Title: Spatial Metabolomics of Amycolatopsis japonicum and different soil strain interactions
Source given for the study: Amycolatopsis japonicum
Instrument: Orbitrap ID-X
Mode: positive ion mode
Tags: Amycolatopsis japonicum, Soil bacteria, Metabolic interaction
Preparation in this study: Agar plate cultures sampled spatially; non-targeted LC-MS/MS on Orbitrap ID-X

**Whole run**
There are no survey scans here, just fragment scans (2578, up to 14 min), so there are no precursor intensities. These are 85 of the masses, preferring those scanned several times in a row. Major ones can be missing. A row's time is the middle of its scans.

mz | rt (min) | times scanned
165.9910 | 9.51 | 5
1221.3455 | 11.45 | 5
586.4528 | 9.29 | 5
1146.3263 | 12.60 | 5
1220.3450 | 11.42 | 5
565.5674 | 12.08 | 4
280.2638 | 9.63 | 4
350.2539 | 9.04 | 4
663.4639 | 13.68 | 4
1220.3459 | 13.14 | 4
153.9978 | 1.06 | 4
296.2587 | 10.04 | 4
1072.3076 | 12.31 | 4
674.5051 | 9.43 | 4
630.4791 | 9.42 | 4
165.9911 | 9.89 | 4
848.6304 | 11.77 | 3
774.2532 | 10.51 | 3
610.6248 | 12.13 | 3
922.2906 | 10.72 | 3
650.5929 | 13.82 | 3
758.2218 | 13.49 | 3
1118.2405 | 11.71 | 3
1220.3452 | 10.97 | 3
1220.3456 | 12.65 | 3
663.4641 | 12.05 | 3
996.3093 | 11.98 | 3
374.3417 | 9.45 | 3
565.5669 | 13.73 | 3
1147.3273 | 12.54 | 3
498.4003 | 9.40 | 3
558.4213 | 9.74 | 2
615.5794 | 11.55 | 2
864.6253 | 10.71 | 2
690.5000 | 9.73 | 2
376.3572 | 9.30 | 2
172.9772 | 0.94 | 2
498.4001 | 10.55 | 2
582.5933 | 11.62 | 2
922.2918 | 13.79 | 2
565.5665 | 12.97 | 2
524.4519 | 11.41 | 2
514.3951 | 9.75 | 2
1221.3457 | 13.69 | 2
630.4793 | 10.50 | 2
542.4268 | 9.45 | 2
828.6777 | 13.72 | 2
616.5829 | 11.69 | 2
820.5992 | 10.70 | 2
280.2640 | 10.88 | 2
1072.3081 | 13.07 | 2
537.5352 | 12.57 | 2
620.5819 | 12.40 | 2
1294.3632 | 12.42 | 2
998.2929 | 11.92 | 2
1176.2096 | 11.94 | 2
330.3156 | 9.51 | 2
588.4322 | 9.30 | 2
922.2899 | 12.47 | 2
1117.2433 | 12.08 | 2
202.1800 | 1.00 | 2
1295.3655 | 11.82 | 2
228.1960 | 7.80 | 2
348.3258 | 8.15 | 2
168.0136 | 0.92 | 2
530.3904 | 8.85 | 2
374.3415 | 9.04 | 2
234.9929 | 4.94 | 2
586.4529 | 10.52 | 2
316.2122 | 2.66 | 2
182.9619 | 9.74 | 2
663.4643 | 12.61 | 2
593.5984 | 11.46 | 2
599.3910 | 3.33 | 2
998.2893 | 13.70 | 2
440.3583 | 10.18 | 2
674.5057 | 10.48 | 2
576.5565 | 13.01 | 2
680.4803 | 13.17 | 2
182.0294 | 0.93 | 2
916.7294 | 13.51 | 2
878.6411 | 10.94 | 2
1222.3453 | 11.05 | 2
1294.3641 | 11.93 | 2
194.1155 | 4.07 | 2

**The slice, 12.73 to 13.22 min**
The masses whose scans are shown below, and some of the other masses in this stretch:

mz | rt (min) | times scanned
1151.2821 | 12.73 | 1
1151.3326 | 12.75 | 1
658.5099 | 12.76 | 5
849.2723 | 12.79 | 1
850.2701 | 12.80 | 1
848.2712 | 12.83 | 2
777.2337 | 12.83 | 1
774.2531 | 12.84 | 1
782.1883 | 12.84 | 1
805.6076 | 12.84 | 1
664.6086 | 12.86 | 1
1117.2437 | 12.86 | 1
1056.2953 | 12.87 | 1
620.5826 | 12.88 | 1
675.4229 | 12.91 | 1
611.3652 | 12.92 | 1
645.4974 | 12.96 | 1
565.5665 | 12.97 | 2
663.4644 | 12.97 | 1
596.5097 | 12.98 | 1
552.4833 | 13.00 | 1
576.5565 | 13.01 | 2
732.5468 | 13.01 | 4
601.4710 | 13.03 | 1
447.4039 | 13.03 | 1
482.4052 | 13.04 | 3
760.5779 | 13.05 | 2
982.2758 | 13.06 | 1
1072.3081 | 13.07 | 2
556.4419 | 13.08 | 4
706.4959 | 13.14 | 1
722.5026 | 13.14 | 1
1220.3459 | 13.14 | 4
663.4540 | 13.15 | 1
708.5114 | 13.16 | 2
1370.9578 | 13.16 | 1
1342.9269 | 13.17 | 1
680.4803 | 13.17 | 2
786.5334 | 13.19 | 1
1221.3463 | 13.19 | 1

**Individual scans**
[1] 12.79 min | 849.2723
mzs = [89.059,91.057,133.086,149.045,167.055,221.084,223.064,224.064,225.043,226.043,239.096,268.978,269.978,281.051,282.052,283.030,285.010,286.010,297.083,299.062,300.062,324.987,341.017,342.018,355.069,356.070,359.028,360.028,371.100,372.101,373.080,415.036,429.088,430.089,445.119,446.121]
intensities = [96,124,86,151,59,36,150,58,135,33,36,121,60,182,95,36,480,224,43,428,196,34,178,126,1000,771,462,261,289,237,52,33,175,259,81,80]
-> Small ions: 149.045 C5H9O5+, 89.059 C4H9O2+.

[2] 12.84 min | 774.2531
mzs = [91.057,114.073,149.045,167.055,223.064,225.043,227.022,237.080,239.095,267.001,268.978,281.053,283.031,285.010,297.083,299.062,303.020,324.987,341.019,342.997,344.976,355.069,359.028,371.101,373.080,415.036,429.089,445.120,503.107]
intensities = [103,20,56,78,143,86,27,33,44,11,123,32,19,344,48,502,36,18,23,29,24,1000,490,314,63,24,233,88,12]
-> Likely siloxane background ion.

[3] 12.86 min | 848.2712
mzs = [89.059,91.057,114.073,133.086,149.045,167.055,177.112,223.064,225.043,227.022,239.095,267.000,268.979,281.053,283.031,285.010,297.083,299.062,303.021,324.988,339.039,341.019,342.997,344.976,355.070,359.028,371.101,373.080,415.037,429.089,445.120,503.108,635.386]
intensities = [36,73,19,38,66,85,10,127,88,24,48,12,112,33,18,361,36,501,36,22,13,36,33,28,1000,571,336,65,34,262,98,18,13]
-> Likely siloxane background ion.

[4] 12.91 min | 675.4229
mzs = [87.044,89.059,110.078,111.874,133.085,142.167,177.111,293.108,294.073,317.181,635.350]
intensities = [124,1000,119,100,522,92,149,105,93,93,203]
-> Small ions: 89.059 C4H9O2+, 87.044 C4H7O2+.

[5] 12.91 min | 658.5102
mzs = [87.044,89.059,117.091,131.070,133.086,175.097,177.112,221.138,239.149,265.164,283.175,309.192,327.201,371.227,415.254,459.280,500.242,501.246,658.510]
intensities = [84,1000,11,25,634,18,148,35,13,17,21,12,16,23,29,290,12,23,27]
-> Likely formula C33H68O11 ([M+NH4]+, ion C33H72NO11+). Likely class: Organooxygen compounds.
Ranked candidates for C33H68O11 [M+NH4]+: C13-Alcohol-10-ethoxylate, CCCCCCCCCCCCCOCCOCCOCCOCCOCCOCCOCCOCCOCCOCCO (0.23); CCCCCCCCCCCC(C)OCCOCCOCCOCCOCCOCCOCCOCCOCCOCCO (0.20); CC(C)CCCCCCCCCCOCCOCCOCCOCCOCCOCCOCCOCCOCCOCCO (0.05); not listed (0.52)
Peaks: 87.044 C4H7O2+; 89.059 C4H9O2+; 459.280 C20H43O11+ (C13H29N lost); 658.510 precursor

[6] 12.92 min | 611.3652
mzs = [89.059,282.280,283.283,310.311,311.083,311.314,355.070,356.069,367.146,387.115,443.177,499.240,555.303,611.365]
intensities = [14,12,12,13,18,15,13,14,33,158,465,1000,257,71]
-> Tentative composition C40H52O3P+. Likely class: Benzene and substituted derivatives.
Ranked candidates for C40H51O3P [M+H]+: CC(C)(C)c1ccc(OP(Oc2ccc(-c3ccccc3)cc2)Oc2ccc(C(C)(C)C)cc2C(C)(C)C)c(C(C)(C)C)c1 (in silico) (0.10); not listed (0.90)
Peaks: 387.115 C24H20O3P+; 443.177 C28H28O3P+ (C12H24 lost); 499.240 C32H36O3P+ (C8H16 lost); 555.303 C36H44O3P+ (C4H8 lost); 611.365 precursor

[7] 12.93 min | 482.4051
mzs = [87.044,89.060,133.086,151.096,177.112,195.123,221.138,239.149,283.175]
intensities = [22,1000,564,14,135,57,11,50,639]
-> Likely formula C25H52O7 ([M+NH4]+, ion C25H56NO7+). Likely class: Organooxygen compounds.
Ranked candidates for C25H52O7 [M+NH4]+: CCCCCCCCCCCCCOCCOCCOCCOCCOCCOCCO (0.27); CCCCCCCCCCCC(C)OCCOCCOCCOCCOCCOCCO (in silico) (0.08); not listed (0.65)
Peaks: 195.123 C8H19O5+; 239.149 C10H23O6+; 283.175 C12H27O7+ (C13H29N lost)

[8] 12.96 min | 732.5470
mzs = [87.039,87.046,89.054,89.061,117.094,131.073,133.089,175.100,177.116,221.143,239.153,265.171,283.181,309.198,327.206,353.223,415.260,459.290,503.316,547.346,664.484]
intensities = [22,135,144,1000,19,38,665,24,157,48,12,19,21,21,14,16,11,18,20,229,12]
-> Tentative composition C36H78NO13+. This scan alone may not settle the call. Much of the strong signal is not assigned to this ion.

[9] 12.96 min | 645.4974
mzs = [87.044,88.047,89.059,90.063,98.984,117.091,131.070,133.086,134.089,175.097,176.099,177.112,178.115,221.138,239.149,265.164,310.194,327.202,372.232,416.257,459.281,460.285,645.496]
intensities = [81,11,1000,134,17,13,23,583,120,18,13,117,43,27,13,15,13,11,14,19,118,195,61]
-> Likely formula C32H66O11 ([M+NH4]+, ion C32H70NO11+). Likely class: Organooxygen compounds. The selected precursor is its M+1 isotope peak.

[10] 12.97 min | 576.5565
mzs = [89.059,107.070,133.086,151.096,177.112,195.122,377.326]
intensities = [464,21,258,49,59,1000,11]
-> Likely formula C34H70O5 ([M+NH4]+, ion C34H74NO5+).
Ranked candidates for C34H70O5 [M+NH4]+: CCCCCCCCCCCCCCCCCCCCCCCCCCOCCOCCOCCOCCO (in silico) (0.17); CCCCCCCCCCCCCOCCOCCOCCOCCOCCCCCCCCCCCCC (0.07); not listed (0.76)
Peaks: 151.096 C6H15O4+; 195.122 C8H19O5+

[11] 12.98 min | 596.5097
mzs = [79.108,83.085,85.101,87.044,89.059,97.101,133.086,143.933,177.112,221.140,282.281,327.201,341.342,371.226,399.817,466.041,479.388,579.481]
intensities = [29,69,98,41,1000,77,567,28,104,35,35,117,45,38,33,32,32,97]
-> [M+NH4]+ of C32H66O8; a weak lead is CCCCCCCCCCCCCCCCCCOCCOCCOCCOCCOCCOCCOCCO or something close to it. Likely class: Organooxygen compounds.
Peaks: 83.085 C6H11+; 85.101 C6H13+; 87.044 C4H7O2+; 97.101 C7H13+; 327.201 C14H31O8+; 579.481 C32H67O8+ (NH3 lost)

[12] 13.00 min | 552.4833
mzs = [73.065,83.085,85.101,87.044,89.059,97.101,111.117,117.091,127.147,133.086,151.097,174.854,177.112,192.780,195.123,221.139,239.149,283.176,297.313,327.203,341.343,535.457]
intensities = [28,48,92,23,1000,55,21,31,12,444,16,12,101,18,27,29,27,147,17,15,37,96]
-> [M+NH4]+ of C30H62O7; a weak lead is CCCCCCCCCCCCCCCCCCOCCOCCOCCOCCOCCOCCO or something close to it. Likely class: Organooxygen compounds.
Peaks: 83.085 C6H11+; 85.101 C6H13+; 97.101 C7H13+; 535.457 C30H63O7+ (NH3 lost)

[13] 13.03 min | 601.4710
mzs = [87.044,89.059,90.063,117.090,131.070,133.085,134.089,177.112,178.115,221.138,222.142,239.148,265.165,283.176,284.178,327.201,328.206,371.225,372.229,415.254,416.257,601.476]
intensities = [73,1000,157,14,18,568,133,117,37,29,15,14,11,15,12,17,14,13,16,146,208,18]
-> [M+NH4]+ of C30H62O10; probably Polidocanol, CCCCCCCCCCCCOCCOCCOCCOCCOCCOCCOCCOCCOCCO or a near isomer. Likely class: Organooxygen compounds. The selected precursor is its M+1 isotope peak.

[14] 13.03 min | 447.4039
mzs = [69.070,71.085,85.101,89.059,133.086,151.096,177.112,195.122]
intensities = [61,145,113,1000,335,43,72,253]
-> [M+H]+ of C26H54O5; a weak lead is 2-[2-[2-(2-octadecoxyethoxy)ethoxy]ethoxy]ethanol, CCCCCCCCCCCCCCCCCCOCCOCCOCCOCCO or something close to it. Likely class: Organooxygen compounds.
Peaks: 69.070 C5H9+; 71.085 C5H11+; 85.101 C6H13+; 151.096 C6H15O4+; 195.122 C8H19O5+

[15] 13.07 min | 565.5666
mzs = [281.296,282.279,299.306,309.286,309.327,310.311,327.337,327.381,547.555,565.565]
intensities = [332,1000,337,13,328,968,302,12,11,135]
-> [M+H]+ of C36H72N2O2; a weak lead is N-[2-(hexadecanoylamino)ethyl]octadecanamide, CCCCCCCCCCCCCCCCCC(=O)NCCNC(=O)CCCCCCCCCCCCCCC or something close to it. Likely class: Fatty Acyls.
Peaks: 282.279 C18H36NO+; 309.327 C20H41N2+; 310.311 C20H40NO+; 327.337 C20H43N2O+; 565.565 precursor

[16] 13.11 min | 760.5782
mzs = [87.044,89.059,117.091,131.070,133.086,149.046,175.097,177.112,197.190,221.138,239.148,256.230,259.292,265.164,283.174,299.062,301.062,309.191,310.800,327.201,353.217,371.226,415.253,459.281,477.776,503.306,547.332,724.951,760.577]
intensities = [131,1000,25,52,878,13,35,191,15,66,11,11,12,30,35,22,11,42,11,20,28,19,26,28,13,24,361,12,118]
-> Likely formula C38H78O13 ([M+NH4]+, ion C38H82NO13+). Likely class: Organooxygen compounds.
Ranked candidates for C38H78O13 [M+NH4]+: CCCCCCCCCCCCCCOCCOCCOCCOCCOCCOCCOCCOCCOCCOCCOCCOCCO (0.36); CCCCCCCCCCCCC(C)OCCOCCOCCOCCOCCOCCOCCOCCOCCOCCOCCOCCO (in silico) (0.03); not listed (0.61)
Peaks: 87.044 C4H7O2+; 89.059 C4H9O2+; 131.070 C6H11O3+; 221.138 C10H21O5+; 309.191 C14H29O7+; 547.332 C24H51O13+; 760.577 precursor

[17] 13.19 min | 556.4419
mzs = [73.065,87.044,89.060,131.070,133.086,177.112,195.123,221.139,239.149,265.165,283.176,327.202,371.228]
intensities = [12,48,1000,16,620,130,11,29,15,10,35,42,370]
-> [M+NH4]+ of C28H58O9; probably Octaethylene glycol monododecyl ether, CCCCCCCCCCCCOCCOCCOCCOCCOCCOCCOCCOCCO or a near isomer. Likely class: Organooxygen compounds.
Peaks: 87.044 C4H7O2+; 89.060 C4H9O2+; 327.202 C14H31O8+; 371.228 C16H35O9+ (C12H27N lost)

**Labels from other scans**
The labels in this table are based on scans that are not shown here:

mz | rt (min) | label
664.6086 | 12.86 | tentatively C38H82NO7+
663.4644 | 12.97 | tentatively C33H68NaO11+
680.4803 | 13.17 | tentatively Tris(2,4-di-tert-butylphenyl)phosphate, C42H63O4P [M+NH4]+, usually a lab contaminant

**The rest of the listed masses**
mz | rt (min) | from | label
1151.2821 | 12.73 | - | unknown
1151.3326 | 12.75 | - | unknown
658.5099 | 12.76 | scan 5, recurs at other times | probably C33H68O11 [M+NH4]+ (perhaps background, or a peak's tail)
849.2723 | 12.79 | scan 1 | unknown
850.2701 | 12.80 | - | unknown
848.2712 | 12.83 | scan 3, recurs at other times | probably a siloxane background ion (perhaps background, or a peak's tail)
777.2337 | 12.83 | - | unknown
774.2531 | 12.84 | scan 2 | probably a siloxane background ion
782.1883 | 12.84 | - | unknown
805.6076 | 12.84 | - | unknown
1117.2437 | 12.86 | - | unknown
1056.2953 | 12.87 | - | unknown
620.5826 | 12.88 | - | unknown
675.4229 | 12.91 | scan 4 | unknown
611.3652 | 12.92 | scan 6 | tentatively C40H52O3P+
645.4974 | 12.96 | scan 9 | perhaps an isotope peak of C32H70NO11+
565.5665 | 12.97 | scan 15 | tentatively N-[2-(hexadecanoylamino)ethyl]octadecanamide or an isomer, C36H72N2O2 [M+H]+, usually a lab contaminant
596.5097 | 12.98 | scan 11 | tentatively CCCCCCCCCCCCCCCCCCOCCOCCOCCOCCOCCOCCOCCO or an isomer, C32H66O8 [M+NH4]+, usually a lab contaminant
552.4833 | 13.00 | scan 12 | tentatively CCCCCCCCCCCCCCCCCCOCCOCCOCCOCCOCCOCCO or an isomer, C30H62O7 [M+NH4]+, usually a lab contaminant
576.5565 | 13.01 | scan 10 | probably C34H70O5 [M+NH4]+
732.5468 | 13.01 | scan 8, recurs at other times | tentatively C36H78NO13+ (the spectrum may be mixed) (perhaps background, or a peak's tail)
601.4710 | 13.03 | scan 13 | perhaps an isotope peak of C30H66NO10+
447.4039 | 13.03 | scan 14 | tentatively 2-[2-[2-(2-octadecoxyethoxy)ethoxy]ethoxy]ethanol or an isomer, C26H54O5 [M+H]+, usually a lab contaminant
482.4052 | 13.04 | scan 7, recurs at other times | probably C25H52O7 [M+NH4]+ (perhaps background, or a peak's tail)
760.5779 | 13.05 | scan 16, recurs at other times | probably C38H78O13 [M+NH4]+ (perhaps background, or a peak's tail)
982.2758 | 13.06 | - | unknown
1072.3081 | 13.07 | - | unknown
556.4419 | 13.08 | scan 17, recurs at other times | likely Octaethylene glycol monododecyl ether or an isomer, C28H58O9 [M+NH4]+, usually a lab contaminant (perhaps background, or a peak's tail)
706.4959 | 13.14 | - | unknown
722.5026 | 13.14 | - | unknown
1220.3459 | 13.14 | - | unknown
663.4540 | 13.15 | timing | probably [M+H]+ of the molecule that gives 680.4803 (tentatively Tris(2,4-di-tert-butylphenyl)phosphate), usually a lab contaminant
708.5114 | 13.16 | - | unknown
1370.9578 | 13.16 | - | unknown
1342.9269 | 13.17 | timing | probably [2M+NH4]+ of the molecule that gives 680.4803 (tentatively Tris(2,4-di-tert-butylphenyl)phosphate), usually a lab contaminant
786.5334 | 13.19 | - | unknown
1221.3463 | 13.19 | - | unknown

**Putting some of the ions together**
- At 13.17 min, 3 masses probably come from one molecule, tentatively Tris(2,4-di-tert-butylphenyl)phosphate (C42H63O4P), usually a lab contaminant: 680.4803 [M+NH4]+, 663.4540 [M+H]+ and 1342.9269 [2M+NH4]+.